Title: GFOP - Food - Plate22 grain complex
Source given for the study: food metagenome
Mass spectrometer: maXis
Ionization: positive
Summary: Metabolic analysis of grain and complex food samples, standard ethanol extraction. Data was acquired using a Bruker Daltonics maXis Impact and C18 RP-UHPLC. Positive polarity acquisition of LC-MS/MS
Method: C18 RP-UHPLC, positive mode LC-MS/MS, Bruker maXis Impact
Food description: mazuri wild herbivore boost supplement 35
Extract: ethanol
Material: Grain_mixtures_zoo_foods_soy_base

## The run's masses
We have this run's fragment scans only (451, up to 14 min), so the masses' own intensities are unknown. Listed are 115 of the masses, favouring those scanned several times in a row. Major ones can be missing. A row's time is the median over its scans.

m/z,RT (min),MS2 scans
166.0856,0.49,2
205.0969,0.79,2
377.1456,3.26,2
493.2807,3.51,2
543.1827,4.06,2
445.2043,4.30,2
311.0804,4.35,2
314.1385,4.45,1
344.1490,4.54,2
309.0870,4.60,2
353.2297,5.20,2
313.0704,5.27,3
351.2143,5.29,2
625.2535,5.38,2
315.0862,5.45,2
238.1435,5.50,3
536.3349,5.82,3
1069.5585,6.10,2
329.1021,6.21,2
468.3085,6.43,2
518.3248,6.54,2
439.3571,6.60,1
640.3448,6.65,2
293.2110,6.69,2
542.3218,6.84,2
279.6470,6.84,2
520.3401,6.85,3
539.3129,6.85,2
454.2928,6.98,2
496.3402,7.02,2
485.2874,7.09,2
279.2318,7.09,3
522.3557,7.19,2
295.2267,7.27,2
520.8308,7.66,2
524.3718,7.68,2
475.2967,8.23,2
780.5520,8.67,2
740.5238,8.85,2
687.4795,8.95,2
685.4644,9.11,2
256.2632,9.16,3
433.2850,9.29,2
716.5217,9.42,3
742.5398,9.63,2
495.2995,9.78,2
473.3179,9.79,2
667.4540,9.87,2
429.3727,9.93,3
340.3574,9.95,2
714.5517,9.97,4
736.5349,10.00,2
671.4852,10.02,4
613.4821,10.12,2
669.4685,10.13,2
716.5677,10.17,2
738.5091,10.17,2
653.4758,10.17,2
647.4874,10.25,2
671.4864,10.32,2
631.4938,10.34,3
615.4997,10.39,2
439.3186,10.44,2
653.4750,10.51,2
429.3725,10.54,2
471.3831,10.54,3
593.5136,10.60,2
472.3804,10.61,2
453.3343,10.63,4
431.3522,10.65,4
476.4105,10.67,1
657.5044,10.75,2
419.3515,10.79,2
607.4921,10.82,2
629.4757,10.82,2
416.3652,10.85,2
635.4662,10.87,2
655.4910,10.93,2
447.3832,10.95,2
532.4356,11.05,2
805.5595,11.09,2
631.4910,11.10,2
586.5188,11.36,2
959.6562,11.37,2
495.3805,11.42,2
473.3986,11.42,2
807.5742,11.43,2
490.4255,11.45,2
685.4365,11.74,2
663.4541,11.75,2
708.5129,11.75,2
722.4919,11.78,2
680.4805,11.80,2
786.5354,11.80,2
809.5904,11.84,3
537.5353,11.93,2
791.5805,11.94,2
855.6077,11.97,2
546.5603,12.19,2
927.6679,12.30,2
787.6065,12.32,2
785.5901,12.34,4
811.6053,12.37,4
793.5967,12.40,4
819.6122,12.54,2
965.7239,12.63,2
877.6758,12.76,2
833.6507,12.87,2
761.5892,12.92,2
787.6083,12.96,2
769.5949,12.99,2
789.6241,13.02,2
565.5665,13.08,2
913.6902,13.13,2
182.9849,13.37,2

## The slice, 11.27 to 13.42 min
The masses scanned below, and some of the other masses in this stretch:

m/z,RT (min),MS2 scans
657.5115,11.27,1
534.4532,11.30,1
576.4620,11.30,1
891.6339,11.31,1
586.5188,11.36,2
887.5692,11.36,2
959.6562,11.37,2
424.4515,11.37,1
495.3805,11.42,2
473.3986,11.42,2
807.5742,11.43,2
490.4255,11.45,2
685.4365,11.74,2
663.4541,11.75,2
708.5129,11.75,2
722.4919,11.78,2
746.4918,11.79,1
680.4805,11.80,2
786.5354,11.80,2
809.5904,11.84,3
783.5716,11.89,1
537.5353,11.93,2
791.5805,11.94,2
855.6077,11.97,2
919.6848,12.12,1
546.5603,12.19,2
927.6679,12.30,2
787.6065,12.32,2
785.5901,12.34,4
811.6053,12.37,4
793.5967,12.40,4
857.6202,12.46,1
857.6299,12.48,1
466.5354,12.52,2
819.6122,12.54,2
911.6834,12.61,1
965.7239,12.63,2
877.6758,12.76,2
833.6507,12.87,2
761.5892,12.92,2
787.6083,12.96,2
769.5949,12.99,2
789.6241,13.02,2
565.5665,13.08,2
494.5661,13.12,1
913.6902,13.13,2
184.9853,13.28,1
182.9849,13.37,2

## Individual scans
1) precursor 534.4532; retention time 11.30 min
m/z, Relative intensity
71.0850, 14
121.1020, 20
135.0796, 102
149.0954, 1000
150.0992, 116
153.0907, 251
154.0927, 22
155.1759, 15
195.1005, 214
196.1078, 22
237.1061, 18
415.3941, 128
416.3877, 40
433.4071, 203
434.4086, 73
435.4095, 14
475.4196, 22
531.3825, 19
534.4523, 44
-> Ranked ion formulas (unconfirmed): C33H60NO4+ 0.62. If C33H60NO4+: peaks explained: 415.3941 C29H51O+, 195.1005 C11H15O3+, 153.0907 C9H13O2+, 149.0954 C10H13O+, 135.0796 C9H11O+.

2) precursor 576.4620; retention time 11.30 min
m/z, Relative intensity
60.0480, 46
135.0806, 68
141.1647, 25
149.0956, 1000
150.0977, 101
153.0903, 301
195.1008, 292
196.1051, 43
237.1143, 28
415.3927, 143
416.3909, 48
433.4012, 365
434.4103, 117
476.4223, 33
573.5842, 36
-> Best ion formula, uncertain: C35H62NO5+.
Structure candidates for C35H58O5 [M+NH4]+, most likely first: 5% CC(=CCOC(=O)Oc1c(C)c(C)c2c(c1C)CCC(C)(CCCC(C)CCCC(C)CCCC(C)C)O2)CO | 5% Cc1c(C)c2c(c(C)c1OC(=O)OCC1OC1(C)C)CCC(C)(CCCC(C)CCCC(C)CCCC(C)C)O2 | 90% other
Peaks: m/z 135.0806 C9H11O+ | m/z 149.0956 C10H13O+ | m/z 153.0903 C9H13O2+ | m/z 195.1008 C11H15O3+ | m/z 415.3927 C29H51O+ loss of C6H11NO4 | m/z 433.4012 C29H53O2+ loss of C6H9NO3

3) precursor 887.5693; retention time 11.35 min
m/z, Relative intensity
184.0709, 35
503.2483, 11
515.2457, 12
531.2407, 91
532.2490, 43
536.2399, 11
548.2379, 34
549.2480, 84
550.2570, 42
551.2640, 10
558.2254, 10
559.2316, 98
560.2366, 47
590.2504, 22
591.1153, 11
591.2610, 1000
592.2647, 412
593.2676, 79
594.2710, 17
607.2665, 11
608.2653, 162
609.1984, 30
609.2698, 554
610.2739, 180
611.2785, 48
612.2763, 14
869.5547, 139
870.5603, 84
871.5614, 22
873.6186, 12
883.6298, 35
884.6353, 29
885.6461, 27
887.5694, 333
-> Best ion formula, uncertain: C55H75N4O6+. The call may need more than this one scan.
Structure candidates for C55H74N4O6 [M+H]+, most likely first: 8% Bacteriochlorophyll B, CC=C1c2cc3[nH]c4c(c3C)C(=O)C(C(=O)OC)c4c3nc(cc4[nH]c(cc(n2)C1C)c(C(C)=O)c4C)C(C)C3CCC(=O)OCC=C(C)CCCC(C)CCCC(C)CCCC(C)C | 3% C=Cc1c2[nH]c(c1C)C=C1NC(=C3c4[nH]c(c(C)c4C(=O)C3C(=O)OC)C=c3[nH]c(c(C=O)c3CC)=C2)C(CCC(=O)OCC=C(C)CCCC(C)CCCC(C)CCCC(C)C)C1C | 89% other
Peaks: m/z 531.2407 C33H31N4O3+ | m/z 532.2490 C35H34NO4+ | m/z 549.2480 C33H33N4O4+ | m/z 550.2570 C35H36NO5+ | m/z 559.2316 C34H31N4O4+ | m/z 591.2610 C35H35N4O5+ | m/z 609.2698 C35H37N4O6+ | m/z 869.5547 C55H73N4O5+ loss of H2O | m/z 887.5694 C55H75N4O6+ (precursor)

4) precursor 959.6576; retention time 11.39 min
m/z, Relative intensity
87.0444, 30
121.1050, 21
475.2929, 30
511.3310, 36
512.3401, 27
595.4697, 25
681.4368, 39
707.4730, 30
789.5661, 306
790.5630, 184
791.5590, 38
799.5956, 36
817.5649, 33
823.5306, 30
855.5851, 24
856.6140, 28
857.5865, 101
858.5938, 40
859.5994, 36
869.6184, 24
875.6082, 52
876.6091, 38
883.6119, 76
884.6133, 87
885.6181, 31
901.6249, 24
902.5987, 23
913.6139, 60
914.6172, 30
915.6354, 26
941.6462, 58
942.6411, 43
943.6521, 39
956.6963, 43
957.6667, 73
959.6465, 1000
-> Neutral losses: H2O to 941.6462, C2H6O to 913.6139. Low-mass fragments fit 87.0444 C4H7O2+.

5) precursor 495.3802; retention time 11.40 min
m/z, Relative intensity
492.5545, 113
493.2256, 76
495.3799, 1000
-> The ion is C31H52NaO3+. Another ion of the same compound would help confirm this.

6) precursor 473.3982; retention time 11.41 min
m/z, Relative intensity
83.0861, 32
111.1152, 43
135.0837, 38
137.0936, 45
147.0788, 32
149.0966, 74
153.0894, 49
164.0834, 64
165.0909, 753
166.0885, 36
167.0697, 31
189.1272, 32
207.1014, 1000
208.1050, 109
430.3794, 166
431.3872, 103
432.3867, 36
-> Formula C31H52O3, ion [M+H]+. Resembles alpha-TOCHOPHERYL ACETATE (CC(=O)Oc1c(C)c(C)c2c(c1C)CCC(C)(CCCC(C)CCCC(C)CCCC(C)C)O2) but not peak for peak; possibly an isomer. Chain, branch and double-bond positions are not determined.
Peaks: m/z 83.0861 C6H11+ | m/z 149.0966 C10H13O+ | m/z 165.0909 C10H13O2+ | m/z 189.1272 C13H17O+ | m/z 207.1014 C12H15O3+ | m/z 431.3872 C29H51O2+ loss of C2H2O

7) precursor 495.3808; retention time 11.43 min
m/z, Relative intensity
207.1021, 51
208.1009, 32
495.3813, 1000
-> Appears at about the same time as scan 6, and the two masses fit one molecule, C31H52O3, as [M+H]+ there and [M+Na]+ here. [M+Na]+ of C31H52O3; a weak lead is alpha-TOCHOPHERYL ACETATE, CC(=O)Oc1c(C)c(C)c2c(c1C)CCC(C)(CCCC(C)CCCC(C)CCCC(C)C)O2 or something close to it. Another ion of the same compound would help confirm this.
Peaks: m/z 207.1021 C12H15O3+ | m/z 495.3813 C31H52NaO3+ (precursor)

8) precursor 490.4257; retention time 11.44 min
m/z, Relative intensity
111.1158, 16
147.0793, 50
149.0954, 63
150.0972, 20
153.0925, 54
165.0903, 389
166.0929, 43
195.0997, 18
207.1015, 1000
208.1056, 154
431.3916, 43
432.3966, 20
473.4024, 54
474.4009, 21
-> Comes out with scan 6, and together they fit one molecule, C31H52O3, as [M+H]+ there and [M+NH4]+ here. [M+NH4]+ of C31H52O3; a weak lead is alpha-TOCHOPHERYL ACETATE, CC(=O)Oc1c(C)c(C)c2c(c1C)CCC(C)(CCCC(C)CCCC(C)CCCC(C)C)O2 or something close to it.
Peaks: m/z 147.0793 C10H11O+ | m/z 149.0954 C10H13O+ | m/z 165.0903 C10H13O2+ | m/z 207.1015 C12H15O3+

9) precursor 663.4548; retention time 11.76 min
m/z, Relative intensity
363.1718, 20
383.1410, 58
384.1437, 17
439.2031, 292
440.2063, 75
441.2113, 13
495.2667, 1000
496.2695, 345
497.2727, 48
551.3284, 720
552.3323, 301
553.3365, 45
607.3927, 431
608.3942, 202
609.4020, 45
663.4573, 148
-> [M+H]+, C42H63O4P, CC(C)(C)c1ccc(OP(=O)(Oc2ccc(C(C)(C)C)cc2C(C)(C)C)Oc2ccc(C(C)(C)C)cc2C(C)(C)C)c(C(C)(C)C)c1, Tris(2,4-di-tert-butylphenyl)phosphate [level 2].
Peaks: m/z 383.1410 C22H24O4P+ | m/z 439.2031 C26H32O4P+ | m/z 495.2667 C30H40O4P+ loss of C12H24 | m/z 551.3284 C34H48O4P+ loss of C8H16 | m/z 607.3927 C38H56O4P+ loss of C4H8 | m/z 663.4573 C42H64O4P+ (precursor)

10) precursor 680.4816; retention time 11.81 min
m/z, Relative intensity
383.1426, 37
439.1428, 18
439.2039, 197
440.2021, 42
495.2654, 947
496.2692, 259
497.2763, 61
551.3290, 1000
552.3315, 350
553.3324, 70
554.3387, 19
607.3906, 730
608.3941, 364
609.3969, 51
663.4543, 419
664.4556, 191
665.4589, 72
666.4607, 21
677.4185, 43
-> Comes out with scan 9, and the two masses fit one molecule, C42H63O4P, as [M+H]+ there and [M+NH4]+ here. Likely Tris(2,4-di-tert-butylphenyl)phosphate, CC(C)(C)c1ccc(OP(=O)(Oc2ccc(C(C)(C)C)cc2C(C)(C)C)Oc2ccc(C(C)(C)C)cc2C(C)(C)C)c(C(C)(C)C)c1 (C42H63O4P, [M+NH4]+).
Structure candidates for C42H63O4P [M+NH4]+, most likely first: 80% Tris(2,4-di-tert-butylphenyl)phosphate, CC(C)(C)c1ccc(OP(=O)(Oc2ccc(C(C)(C)C)cc2C(C)(C)C)Oc2ccc(C(C)(C)C)cc2C(C)(C)C)c(C(C)(C)C)c1 | 20% other
Peaks: m/z 439.2039 C26H32O4P+ | m/z 495.2654 C30H40O4P+ loss of C12H27N | m/z 551.3290 C34H48O4P+ loss of C8H19N | m/z 607.3906 C38H56O4P+ loss of C4H11N | m/z 663.4543 C42H64O4P+ loss of NH3

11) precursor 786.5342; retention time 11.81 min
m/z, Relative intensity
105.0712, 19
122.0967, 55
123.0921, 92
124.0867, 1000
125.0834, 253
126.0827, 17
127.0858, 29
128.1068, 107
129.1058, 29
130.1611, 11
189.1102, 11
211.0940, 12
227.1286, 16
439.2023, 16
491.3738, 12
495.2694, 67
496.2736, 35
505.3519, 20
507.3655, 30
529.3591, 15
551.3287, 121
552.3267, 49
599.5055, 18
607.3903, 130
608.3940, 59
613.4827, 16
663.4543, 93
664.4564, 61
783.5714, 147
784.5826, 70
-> Low-mass fragments fit 128.1068 C7H14NO+, 123.0921 C7H11N2+, 122.0967 C8H12N+.

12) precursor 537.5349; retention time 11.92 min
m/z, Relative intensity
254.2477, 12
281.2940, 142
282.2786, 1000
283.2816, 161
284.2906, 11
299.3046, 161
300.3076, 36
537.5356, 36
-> [M+H]+ of C34H68N2O2; a weak lead is N-[2-(hexadecanoylamino)ethyl]hexadecanamide, CCCCCCCCCCCCCCCC(=O)NCCNC(=O)CCCCCCCCCCCCCCC or something close to it.
Peaks: m/z 281.2940 C18H37N2+ | m/z 282.2786 C18H36NO+ | m/z 299.3046 C18H39N2O+ | m/z 537.5356 C34H69N2O2+ (precursor)

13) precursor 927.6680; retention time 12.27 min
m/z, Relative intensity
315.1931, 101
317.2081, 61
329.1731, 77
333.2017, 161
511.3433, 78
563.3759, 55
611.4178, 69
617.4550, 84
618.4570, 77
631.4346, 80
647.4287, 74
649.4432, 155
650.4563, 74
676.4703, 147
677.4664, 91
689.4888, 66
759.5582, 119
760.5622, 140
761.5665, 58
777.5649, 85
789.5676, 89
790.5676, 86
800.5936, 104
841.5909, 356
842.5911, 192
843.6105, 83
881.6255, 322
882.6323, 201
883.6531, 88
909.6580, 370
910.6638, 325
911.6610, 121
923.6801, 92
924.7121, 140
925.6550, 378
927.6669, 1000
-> Neutral losses: H2O to 909.6580, C2H6O to 881.6255.

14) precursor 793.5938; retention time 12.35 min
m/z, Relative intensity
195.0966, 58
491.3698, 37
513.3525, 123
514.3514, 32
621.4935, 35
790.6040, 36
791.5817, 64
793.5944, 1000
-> Best ion formula, uncertain: C48H82NaO7+. This scan alone may not settle the call.

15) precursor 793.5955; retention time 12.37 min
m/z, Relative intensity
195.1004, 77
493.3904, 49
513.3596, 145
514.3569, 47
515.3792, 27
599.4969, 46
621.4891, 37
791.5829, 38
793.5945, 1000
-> Best ion formula, uncertain: C48H82NaO7+. This scan alone may not settle the call.

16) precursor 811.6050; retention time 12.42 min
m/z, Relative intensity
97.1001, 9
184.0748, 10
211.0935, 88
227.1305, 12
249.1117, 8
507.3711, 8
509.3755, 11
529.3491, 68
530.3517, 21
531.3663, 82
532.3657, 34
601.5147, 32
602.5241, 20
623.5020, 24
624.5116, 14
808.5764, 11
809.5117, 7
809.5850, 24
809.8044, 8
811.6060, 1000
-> Best ion formula, uncertain: C48H84NaO8+. Another ion of the same compound would help confirm this.
Peaks: m/z 97.1001 C7H13+ | m/z 211.0935 C9H16NaO4+ | m/z 249.1117 C14H17O4+ | m/z 624.5116 C41H68O4+• | m/z 811.6060 C48H84NaO8+ (precursor)

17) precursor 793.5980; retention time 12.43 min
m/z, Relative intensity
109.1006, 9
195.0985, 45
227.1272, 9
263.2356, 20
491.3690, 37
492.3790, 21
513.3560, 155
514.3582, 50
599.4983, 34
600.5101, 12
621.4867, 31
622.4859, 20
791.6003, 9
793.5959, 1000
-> Ion C48H82NaO7+, likely [M+Na]+ of C48H82O7; structure open. This scan alone may not settle the call.
Peaks: m/z 109.1006 C8H13+ | m/z 195.0985 C9H16NaO3+ | m/z 227.1272 C12H19O4+ | m/z 263.2356 C18H31O+ | m/z 491.3690 C28H52NaO5+ | m/z 599.4983 C37H68NaO4+ loss of C11H14O3 | m/z 793.5959 C48H82NaO7+ (precursor)

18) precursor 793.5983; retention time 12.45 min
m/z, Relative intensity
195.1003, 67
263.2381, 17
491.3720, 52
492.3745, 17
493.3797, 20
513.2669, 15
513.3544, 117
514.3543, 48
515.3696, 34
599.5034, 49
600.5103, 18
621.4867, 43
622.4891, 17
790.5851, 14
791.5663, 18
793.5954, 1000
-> Ion C48H82NaO7+, likely [M+Na]+ of C48H82O7; structure open.
Peaks: m/z 195.1003 C11H15O3+ | m/z 599.5034 C39H67O4+ loss of C9H15NaO3 | m/z 793.5954 C48H82NaO7+ (precursor)

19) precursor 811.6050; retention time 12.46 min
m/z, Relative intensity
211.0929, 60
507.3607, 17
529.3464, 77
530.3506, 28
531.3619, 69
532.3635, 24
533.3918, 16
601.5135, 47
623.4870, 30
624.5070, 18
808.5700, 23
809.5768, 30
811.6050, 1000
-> Best ion formula, uncertain: C48H84NaO8+. Another ion of the same compound would help confirm this.
Peaks: m/z 211.0929 C9H16NaO4+ | m/z 529.3464 C30H50NaO6+ | m/z 531.3619 C30H52NaO6+ | m/z 601.5135 C37H70NaO4+ | m/z 811.6050 C48H84NaO8+ (precursor)

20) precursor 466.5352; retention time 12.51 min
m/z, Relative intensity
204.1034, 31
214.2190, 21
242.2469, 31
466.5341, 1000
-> Best ion formula, uncertain: C32H68N+.

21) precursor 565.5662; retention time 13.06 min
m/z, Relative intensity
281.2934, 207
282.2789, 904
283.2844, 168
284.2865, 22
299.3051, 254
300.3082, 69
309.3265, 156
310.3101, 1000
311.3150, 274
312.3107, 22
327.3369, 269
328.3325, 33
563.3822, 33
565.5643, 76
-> [M+H]+ of C36H72N2O2; probably N-[2-(hexadecanoylamino)ethyl]octadecanamide, CCCCCCCCCCCCCCCCCC(=O)NCCNC(=O)CCCCCCCCCCCCCCC or a near isomer.
Peaks: m/z 281.2934 C18H37N2+ | m/z 282.2789 C18H36NO+ | m/z 299.3051 C18H39N2O+ | m/z 309.3265 C20H41N2+ | m/z 310.3101 C20H40NO+ | m/z 327.3369 C20H43N2O+ | m/z 565.5643 C36H73N2O2+ (precursor)

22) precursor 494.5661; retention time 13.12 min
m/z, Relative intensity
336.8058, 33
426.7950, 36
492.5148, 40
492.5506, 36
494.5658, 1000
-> Best ion formula, uncertain: C34H72N+.

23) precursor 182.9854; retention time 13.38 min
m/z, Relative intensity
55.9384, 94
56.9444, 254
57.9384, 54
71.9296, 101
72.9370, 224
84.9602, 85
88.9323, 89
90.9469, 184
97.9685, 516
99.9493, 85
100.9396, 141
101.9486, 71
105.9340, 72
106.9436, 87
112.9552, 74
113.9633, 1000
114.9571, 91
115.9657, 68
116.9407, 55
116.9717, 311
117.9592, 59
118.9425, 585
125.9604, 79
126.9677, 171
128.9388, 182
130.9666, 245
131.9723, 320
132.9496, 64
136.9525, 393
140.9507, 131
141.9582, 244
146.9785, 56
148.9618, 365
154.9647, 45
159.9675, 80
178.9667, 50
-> Reads as inorganic or metal-containing ion.

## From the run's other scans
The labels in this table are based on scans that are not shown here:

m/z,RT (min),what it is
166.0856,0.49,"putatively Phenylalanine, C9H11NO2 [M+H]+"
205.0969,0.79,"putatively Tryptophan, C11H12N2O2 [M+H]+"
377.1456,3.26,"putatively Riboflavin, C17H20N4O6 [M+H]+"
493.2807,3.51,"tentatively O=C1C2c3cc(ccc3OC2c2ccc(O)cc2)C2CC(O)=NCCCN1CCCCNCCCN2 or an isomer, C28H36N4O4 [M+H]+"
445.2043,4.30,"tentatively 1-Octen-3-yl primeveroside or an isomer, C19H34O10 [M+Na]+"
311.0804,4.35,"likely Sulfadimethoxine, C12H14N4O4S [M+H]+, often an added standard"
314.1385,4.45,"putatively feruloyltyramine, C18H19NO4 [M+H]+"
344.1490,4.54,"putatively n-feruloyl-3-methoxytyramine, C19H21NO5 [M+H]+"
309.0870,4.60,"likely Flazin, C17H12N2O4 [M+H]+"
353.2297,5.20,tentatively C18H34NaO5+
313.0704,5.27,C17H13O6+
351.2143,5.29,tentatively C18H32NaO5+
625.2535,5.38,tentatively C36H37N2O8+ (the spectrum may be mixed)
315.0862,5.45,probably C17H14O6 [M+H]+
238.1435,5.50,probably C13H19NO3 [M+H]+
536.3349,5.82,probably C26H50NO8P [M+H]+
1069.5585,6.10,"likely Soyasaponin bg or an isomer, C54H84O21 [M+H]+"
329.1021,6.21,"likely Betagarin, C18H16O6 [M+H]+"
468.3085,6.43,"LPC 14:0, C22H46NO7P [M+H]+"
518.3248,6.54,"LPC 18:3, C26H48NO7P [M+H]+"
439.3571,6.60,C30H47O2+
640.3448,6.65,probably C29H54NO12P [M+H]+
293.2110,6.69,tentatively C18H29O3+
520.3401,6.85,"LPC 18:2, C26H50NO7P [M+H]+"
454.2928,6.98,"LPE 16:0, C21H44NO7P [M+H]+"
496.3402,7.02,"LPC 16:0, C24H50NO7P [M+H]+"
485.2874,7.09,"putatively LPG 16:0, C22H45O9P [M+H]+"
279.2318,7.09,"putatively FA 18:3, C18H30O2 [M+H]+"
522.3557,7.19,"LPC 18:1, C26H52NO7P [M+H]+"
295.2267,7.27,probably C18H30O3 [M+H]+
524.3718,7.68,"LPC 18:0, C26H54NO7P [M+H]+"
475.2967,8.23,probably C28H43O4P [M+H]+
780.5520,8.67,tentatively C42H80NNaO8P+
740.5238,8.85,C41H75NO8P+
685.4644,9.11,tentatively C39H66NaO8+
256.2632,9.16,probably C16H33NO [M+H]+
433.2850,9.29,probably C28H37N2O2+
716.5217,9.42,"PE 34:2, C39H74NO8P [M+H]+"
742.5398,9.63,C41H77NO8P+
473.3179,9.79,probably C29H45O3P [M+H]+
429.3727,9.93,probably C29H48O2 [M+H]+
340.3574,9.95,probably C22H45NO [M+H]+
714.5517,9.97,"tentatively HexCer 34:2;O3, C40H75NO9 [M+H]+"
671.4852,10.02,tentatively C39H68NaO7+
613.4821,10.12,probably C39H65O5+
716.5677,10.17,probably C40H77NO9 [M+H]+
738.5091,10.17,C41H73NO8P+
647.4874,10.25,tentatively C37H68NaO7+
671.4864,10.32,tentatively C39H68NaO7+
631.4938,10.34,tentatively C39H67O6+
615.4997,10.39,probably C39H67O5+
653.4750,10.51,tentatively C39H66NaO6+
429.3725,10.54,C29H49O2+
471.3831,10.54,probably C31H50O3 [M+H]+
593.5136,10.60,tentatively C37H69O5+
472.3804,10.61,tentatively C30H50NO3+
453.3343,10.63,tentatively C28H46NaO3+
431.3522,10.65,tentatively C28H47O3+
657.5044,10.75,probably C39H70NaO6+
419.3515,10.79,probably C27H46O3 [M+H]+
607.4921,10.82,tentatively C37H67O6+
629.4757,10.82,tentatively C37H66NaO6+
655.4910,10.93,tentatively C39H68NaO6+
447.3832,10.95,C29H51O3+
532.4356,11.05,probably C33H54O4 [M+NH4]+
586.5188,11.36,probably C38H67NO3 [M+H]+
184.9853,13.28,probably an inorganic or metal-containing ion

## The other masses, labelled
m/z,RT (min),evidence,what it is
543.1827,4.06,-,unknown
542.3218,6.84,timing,probably [M+Na]+ of the molecule that gives 520.3401 (LPC 18:2)
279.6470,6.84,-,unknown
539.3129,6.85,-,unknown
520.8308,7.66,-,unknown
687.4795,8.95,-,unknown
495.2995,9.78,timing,probably [M+Na]+ of the molecule that gives 473.3179 (C29H45O3P)
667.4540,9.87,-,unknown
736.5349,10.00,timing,probably [M+Na]+ of the molecule that gives 714.5517 (tentatively HexCer 34:2;O3)
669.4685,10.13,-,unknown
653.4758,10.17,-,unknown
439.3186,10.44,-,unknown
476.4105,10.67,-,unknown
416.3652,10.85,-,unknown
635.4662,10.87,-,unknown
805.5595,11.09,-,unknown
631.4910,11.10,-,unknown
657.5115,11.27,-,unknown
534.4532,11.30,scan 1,unknown
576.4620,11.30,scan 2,tentatively C35H62NO5+
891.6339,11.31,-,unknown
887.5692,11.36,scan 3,tentatively C55H75N4O6+
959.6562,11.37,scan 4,unknown
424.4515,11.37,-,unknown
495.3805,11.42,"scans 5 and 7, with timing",probably [M+Na]+ of the molecule that gives 473.3986 (tentatively alpha-TOCHOPHERYL ACETATE or an isomer)
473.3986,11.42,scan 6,"tentatively alpha-TOCHOPHERYL ACETATE or an isomer, C31H52O3 [M+H]+"
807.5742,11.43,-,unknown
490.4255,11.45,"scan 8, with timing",probably [M+NH4]+ of the molecule that gives 473.3986 (tentatively alpha-TOCHOPHERYL ACETATE or an isomer)
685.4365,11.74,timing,"probably [M+Na]+ of the molecule that gives 663.4541 (putatively Tris(2,4-di-tert-butylphenyl)phosphate), usually a lab contaminant"
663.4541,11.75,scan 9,"putatively Tris(2,4-di-tert-butylphenyl)phosphate, C42H63O4P [M+H]+, usually a lab contaminant"
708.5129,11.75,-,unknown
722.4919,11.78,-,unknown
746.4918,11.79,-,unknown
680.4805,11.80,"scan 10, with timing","probably [M+NH4]+ of the molecule that gives 663.4541 (putatively Tris(2,4-di-tert-butylphenyl)phosphate), usually a lab contaminant"
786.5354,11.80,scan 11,unknown
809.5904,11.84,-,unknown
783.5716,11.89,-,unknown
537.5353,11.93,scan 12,"tentatively N-[2-(hexadecanoylamino)ethyl]hexadecanamide or an isomer, C34H68N2O2 [M+H]+, usually a lab contaminant"
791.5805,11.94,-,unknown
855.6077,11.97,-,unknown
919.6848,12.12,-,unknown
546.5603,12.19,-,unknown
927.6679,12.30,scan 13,unknown
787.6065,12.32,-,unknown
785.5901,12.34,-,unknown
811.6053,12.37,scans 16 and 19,tentatively C48H84NaO8+
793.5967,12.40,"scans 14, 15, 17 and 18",probably C48H82O7 [M+Na]+
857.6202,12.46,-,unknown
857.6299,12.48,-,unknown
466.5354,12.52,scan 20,tentatively C32H68N+
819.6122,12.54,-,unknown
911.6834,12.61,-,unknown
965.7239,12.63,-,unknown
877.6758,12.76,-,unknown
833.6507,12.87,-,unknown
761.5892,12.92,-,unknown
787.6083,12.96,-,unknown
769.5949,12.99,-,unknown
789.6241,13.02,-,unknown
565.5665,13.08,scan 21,"likely N-[2-(hexadecanoylamino)ethyl]octadecanamide or an isomer, C36H72N2O2 [M+H]+, usually a lab contaminant"
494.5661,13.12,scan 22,tentatively C34H72N+
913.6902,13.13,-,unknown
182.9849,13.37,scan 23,probably an inorganic or metal-containing ion

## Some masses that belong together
- At 6.85 min, 2 masses probably come from one molecule, LPC 18:2 (C26H50NO7P): 520.3401 [M+H]+ and 542.3218 [M+Na]+.
- At 9.79 min, 2 masses probably come from one molecule, C29H45O3P: 473.3179 [M+H]+ and 495.2995 [M+Na]+.
- At 9.97 min, 2 masses probably come from one molecule, tentatively HexCer 34:2;O3 (C40H75NO9): 714.5517 [M+H]+ and 736.5349 [M+Na]+.
- At 11.42 min, 3 masses probably come from one molecule, tentatively alpha-TOCHOPHERYL ACETATE or an isomer (C31H52O3): 473.3986 [M+H]+, 495.3805 [M+Na]+ and 490.4255 [M+NH4]+.
- At 11.75 min, 3 masses probably come from one molecule, putatively Tris(2,4-di-tert-butylphenyl)phosphate (C42H63O4P), usually a lab contaminant: 663.4541 [M+H]+, 685.4365 [M+Na]+ and 680.4805 [M+NH4]+.